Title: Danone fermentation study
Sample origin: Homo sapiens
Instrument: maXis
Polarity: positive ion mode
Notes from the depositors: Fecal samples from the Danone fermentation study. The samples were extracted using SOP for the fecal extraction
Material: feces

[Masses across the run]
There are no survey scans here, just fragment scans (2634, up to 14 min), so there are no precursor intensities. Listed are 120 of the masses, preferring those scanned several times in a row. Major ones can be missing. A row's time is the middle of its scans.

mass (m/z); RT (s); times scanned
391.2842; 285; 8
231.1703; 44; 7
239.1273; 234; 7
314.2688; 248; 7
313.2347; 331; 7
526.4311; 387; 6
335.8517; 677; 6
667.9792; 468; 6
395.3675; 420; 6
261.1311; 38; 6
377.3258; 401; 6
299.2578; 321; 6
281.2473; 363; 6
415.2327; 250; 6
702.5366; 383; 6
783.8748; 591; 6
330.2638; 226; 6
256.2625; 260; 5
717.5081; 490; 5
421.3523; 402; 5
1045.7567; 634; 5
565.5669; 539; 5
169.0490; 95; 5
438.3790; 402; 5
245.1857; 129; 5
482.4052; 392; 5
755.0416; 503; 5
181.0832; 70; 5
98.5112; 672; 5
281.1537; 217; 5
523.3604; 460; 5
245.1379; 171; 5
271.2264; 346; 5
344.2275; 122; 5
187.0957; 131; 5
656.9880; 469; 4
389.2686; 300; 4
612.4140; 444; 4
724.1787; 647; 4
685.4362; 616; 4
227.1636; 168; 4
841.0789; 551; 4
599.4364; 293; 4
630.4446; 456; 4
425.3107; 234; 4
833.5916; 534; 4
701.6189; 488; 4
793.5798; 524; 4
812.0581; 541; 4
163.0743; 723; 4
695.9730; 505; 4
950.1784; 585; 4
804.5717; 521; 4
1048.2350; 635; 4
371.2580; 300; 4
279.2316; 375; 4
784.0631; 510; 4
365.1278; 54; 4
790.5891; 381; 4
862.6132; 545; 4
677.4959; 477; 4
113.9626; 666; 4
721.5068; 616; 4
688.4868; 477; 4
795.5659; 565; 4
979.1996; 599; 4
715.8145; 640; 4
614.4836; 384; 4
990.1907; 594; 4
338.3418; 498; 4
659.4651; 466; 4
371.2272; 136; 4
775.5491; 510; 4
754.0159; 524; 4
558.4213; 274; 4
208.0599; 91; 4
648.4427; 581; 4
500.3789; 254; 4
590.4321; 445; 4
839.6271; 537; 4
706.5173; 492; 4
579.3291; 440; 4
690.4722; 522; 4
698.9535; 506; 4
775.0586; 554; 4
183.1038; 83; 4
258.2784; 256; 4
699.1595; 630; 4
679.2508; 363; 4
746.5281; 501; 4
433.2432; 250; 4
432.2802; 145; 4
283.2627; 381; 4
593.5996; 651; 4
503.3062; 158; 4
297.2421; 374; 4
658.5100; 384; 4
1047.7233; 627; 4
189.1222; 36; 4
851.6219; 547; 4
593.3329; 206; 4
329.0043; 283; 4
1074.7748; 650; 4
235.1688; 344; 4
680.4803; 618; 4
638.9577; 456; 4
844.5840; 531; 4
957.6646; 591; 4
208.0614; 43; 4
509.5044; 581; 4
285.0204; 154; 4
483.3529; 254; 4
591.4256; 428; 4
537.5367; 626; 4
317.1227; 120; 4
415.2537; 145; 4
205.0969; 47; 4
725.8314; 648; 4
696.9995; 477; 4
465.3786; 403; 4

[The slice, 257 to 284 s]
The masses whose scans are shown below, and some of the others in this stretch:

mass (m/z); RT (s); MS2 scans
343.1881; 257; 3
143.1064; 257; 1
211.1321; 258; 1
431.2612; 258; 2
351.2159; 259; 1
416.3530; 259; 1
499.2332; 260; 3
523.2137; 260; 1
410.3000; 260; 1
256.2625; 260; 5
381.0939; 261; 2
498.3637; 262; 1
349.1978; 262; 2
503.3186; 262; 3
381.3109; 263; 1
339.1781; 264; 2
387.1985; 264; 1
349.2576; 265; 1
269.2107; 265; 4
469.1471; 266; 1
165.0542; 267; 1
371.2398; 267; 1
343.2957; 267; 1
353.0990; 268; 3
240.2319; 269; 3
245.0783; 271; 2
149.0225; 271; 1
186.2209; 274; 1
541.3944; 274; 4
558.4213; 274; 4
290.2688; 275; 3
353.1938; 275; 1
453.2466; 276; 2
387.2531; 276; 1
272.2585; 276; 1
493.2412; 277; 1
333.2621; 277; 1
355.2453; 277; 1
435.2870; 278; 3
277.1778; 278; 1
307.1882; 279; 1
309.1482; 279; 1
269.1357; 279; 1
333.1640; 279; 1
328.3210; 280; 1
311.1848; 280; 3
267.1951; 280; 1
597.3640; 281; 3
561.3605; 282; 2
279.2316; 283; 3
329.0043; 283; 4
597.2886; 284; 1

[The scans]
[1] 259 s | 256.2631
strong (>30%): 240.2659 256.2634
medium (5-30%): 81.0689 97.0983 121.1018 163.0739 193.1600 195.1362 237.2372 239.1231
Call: Ion formula probably C16H34NO+. This spectrum alone may not be enough to confirm it.

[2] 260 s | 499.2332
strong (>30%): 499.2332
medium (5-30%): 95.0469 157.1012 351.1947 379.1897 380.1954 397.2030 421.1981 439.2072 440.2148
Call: No confident formula. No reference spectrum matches.

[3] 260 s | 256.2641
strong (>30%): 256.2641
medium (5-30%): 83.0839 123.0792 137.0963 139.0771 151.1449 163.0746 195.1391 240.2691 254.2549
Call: No confident formula. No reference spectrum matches.

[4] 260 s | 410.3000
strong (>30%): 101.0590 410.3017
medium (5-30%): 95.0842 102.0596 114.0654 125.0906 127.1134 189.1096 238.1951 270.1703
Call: Fragments with one fitting formula: 114.0654 C4H8N3O+, 95.0842 C7H11+. No confident formula. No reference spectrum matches.

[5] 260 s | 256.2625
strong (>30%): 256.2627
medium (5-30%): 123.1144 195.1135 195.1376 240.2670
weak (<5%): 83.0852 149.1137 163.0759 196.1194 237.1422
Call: Fragments with one fitting formula: 83.0852 C6H11+. No confident formula. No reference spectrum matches.

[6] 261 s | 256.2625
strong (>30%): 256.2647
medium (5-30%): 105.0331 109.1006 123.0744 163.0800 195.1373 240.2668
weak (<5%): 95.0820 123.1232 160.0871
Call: No confident formula. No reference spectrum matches.

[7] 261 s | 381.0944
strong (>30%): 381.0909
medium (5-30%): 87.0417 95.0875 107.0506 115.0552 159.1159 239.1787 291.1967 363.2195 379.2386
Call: Ion formula probably C19H18NaO7+. A better scan would help confirm this.

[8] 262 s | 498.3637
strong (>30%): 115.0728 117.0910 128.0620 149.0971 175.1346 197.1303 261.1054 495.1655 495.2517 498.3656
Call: Fragments with one fitting formula: 117.0910 C6H13O2+. No confident formula. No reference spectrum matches.

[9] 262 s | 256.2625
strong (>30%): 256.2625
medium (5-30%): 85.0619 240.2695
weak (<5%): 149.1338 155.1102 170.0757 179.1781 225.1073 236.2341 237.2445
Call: Ion formula probably C16H34NO+.

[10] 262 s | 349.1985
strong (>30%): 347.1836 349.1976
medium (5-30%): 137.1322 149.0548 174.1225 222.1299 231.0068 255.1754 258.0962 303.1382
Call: Fragments with one fitting formula: 174.1225 C7H16N3O2+, 137.1322 C10H17+. No confident formula. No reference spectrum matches.

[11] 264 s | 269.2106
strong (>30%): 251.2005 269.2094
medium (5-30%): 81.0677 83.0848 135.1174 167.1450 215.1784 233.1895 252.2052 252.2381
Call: Composition C16H29O3+; not identified further.
Peaks: 83.0848 C6H11+; 215.1784 C16H23+ (3 H2O lost); 233.1895 C16H25O+ (2 H2O lost); 251.2005 C16H27O2+ (H2O lost); 269.2094 precursor

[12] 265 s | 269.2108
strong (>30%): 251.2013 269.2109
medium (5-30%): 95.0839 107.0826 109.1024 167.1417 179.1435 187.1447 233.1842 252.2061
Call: Ion formula probably C16H29O3+.

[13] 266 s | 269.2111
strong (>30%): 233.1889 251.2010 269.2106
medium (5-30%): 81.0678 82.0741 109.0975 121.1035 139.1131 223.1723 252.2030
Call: Ion formula probably C16H29O3+.

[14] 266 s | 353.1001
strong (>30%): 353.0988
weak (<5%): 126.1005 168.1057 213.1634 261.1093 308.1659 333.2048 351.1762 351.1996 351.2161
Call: Ion formula probably C18H18NaO6+. A better scan would help confirm this.

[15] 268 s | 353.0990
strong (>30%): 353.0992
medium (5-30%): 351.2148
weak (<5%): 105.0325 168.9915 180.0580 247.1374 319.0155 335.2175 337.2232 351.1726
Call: Ion formula probably C18H18NaO6+.

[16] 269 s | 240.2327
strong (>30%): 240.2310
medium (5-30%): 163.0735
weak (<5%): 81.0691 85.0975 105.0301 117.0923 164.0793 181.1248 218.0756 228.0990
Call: Ion formula probably C15H30NO+. May be an in-source fragment.

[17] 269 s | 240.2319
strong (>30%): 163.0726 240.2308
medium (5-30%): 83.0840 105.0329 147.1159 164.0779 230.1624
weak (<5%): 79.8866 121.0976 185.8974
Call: Ion formula probably C15H30NO+. May be an in-source fragment.

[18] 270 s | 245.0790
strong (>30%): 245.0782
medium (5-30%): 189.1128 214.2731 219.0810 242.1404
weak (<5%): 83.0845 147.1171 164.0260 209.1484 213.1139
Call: Ion formula probably C12H14NaO4+. A better scan would help confirm this.

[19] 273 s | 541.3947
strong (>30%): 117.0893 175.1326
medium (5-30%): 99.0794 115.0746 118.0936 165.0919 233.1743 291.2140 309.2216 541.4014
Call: Composition C27H57O10+; not identified further. A better scan would help confirm this.

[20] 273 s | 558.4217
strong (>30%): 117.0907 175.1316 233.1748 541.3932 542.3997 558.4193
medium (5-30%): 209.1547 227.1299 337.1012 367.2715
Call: Ion formula probably C27H60NO10+. Another ion of the same compound would help confirm this.
Peaks: 117.0907 C6H13O2+; 175.1316 C9H19O3+; 227.1299 C15H17NO+•; 541.3932 C27H57O10+ (NH3 lost); 558.4193 precursor

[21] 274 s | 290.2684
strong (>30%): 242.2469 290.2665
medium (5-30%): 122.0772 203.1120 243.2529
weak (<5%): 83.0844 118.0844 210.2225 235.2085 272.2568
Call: Composition C16H36NO3+; not identified further.
Peaks: 83.0844 C6H11+; 242.2469 C15H32NO+ (CH4O2 lost); 272.2568 C16H34NO2+ (H2O lost); 290.2665 precursor

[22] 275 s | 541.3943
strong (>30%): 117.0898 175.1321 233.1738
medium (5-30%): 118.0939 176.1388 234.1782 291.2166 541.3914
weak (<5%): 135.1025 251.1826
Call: Composition C27H57O10+; not identified further.
Peaks: 117.0898 C6H13O2+; 175.1321 C9H19O3+; 233.1738 C12H25O4+; 541.3914 precursor

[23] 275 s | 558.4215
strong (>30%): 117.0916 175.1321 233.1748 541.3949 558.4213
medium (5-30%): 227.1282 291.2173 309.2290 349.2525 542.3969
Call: Ion formula probably C27H60NO10+. Another ion of the same compound would help confirm this.

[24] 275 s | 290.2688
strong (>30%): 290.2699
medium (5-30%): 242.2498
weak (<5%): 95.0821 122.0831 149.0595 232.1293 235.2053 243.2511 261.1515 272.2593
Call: No confident formula. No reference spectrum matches.

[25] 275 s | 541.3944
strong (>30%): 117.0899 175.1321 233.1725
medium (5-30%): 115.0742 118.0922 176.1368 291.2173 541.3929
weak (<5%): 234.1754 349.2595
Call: Likely PPG (9), CC(O)COC(C)COC(C)COC(C)COC(C)COC(C)COC(C)COC(C)COC(C)CO (C27H56O10, [M+H]+).
Peaks: 115.0742 C6H11O2+; 117.0899 C6H13O2+; 175.1321 C9H19O3+; 233.1725 C12H25O4+; 541.3929 precursor
Structure candidates for C27H56O10 [M+H]+, most likely first: PPG (9), CC(O)COC(C)COC(C)COC(C)COC(C)COC(C)COC(C)COC(C)COC(C)CO: 0.82; none of these: 0.18

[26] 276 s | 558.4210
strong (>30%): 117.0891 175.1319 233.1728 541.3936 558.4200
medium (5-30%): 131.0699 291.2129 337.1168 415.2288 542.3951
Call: Comes out with scan 25, and the two masses fit one molecule, C27H56O10, as [M+H]+ there and [M+NH4]+ here. That would make the ion C27H60NO10+.

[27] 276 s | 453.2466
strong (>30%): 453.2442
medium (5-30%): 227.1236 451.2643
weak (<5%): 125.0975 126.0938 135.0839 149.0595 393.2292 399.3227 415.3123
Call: No confident formula. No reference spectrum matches.

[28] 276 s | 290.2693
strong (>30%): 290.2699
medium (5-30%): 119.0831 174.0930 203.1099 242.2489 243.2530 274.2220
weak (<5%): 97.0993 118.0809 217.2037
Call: No confident formula. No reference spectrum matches.

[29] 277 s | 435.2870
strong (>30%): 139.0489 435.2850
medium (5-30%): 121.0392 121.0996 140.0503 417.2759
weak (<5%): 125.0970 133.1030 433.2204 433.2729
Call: Precursor loses H2O to 417.2759. Fragments with one fitting formula: 139.0489 C6H7N2O2+, 121.0996 C9H13+. No confident formula. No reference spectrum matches.

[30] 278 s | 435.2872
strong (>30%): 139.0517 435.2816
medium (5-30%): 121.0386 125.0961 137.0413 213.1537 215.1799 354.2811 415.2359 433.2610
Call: Fragments with one fitting formula: 125.0961 C8H13O+. No confident formula. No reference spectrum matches.

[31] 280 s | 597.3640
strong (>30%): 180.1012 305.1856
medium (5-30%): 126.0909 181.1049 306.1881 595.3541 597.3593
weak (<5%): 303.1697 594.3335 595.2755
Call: Likely Stercobilinogen, CCC1C(=O)NC(Cc2[nH]c(Cc3[nH]c(CC4NC(=O)C(C)C4CC)c(C)c3CCC(=O)O)c(CCC(=O)O)c2C)C1C (C33H48N4O6, [M+H]+). Class: Tetrapyrroles and derivatives.
Peaks: 126.0909 C7H12NO+; 180.1012 C10H14NO2+; 305.1856 C17H25N2O3+; 597.3593 precursor
Structure candidates for C33H48N4O6 [M+H]+, most likely first: Stercobilinogen, CCC1C(=O)NC(Cc2[nH]c(Cc3[nH]c(CC4NC(=O)C(C)C4CC)c(C)c3CCC(=O)O)c(CCC(=O)O)c2C)C1C: 0.72; none of these: 0.28

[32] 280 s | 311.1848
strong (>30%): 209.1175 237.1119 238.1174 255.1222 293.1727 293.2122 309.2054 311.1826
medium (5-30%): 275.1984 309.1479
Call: Ion formula probably C17H27O5+.

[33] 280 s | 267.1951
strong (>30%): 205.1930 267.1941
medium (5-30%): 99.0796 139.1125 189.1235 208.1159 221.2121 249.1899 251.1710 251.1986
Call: Composition C16H27O3+; not identified further.

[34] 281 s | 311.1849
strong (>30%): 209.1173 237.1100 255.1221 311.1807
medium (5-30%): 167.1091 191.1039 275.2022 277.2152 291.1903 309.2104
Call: Precursor loses C4H8 to 255.1221. No confident formula. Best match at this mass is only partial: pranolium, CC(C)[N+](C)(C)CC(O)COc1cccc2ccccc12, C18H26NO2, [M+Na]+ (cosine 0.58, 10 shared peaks).

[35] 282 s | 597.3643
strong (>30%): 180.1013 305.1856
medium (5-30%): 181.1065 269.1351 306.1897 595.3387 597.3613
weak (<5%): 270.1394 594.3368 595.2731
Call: Likely Stercobilinogen, CCC1C(=O)NC(Cc2[nH]c(Cc3[nH]c(CC4NC(=O)C(C)C4CC)c(C)c3CCC(=O)O)c(CCC(=O)O)c2C)C1C (C33H48N4O6, [M+H]+).
Peaks: 180.1013 C10H14NO2+; 269.1351 C12H19N3O4+•; 305.1856 C17H25N2O3+; 597.3613 precursor
Structure candidates for C33H48N4O6 [M+H]+, most likely first: Stercobilinogen, CCC1C(=O)NC(Cc2[nH]c(Cc3[nH]c(CC4NC(=O)C(C)C4CC)c(C)c3CCC(=O)O)c(CCC(=O)O)c2C)C1C: 0.71; none of these: 0.29

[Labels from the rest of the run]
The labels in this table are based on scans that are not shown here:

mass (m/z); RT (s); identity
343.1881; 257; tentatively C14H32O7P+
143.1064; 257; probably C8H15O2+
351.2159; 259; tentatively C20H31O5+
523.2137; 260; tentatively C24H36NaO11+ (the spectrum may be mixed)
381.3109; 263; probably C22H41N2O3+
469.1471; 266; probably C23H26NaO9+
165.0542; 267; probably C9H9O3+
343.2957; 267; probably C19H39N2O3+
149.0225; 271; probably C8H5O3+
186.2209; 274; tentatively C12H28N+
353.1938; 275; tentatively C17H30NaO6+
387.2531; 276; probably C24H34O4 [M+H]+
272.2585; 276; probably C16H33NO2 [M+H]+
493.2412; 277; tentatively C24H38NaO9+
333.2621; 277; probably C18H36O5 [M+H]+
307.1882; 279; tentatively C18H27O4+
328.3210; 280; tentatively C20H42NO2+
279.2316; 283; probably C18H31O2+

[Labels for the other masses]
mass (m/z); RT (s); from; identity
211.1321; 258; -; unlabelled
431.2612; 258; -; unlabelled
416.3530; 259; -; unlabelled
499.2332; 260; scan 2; unlabelled
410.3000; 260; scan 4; unlabelled
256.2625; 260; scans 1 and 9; tentatively C16H34NO+
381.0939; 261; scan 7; tentatively C19H18NaO7+
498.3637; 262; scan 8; unlabelled
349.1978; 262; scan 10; unlabelled
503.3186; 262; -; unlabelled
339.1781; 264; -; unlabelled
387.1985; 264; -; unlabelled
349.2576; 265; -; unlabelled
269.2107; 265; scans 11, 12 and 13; C16H29O3+
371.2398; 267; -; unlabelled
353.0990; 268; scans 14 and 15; tentatively C18H18NaO6+
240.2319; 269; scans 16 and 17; tentatively C15H30NO+
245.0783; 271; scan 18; tentatively C12H14NaO4+
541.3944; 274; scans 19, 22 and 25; likely PPG (9), C27H56O10 [M+H]+, usually a lab contaminant
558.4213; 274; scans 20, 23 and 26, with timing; probably [M+NH4]+ of the molecule that gives 541.3944 (likely PPG (9)), usually a lab contaminant
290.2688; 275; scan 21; C16H36NO3+
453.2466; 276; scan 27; unlabelled
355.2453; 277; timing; probably [M+Na]+ of the molecule that gives 333.2621 (C18H36O5)
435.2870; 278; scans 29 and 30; unlabelled
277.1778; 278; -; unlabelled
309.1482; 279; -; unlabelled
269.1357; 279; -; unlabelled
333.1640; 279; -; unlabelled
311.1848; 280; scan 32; tentatively C17H27O5+
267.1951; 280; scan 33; probably C16H27O3+
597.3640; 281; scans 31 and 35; likely Stercobilinogen, C33H48N4O6 [M+H]+
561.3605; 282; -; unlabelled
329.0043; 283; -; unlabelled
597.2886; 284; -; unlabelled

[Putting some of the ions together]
- At 274 s, 2 masses probably come from one molecule, likely PPG (9) (C27H56O10), usually a lab contaminant: 541.3944 [M+H]+ and 558.4213 [M+NH4]+.
- At 277 s, 2 masses probably come from one molecule, C18H36O5: 333.2621 [M+H]+ and 355.2453 [M+Na]+.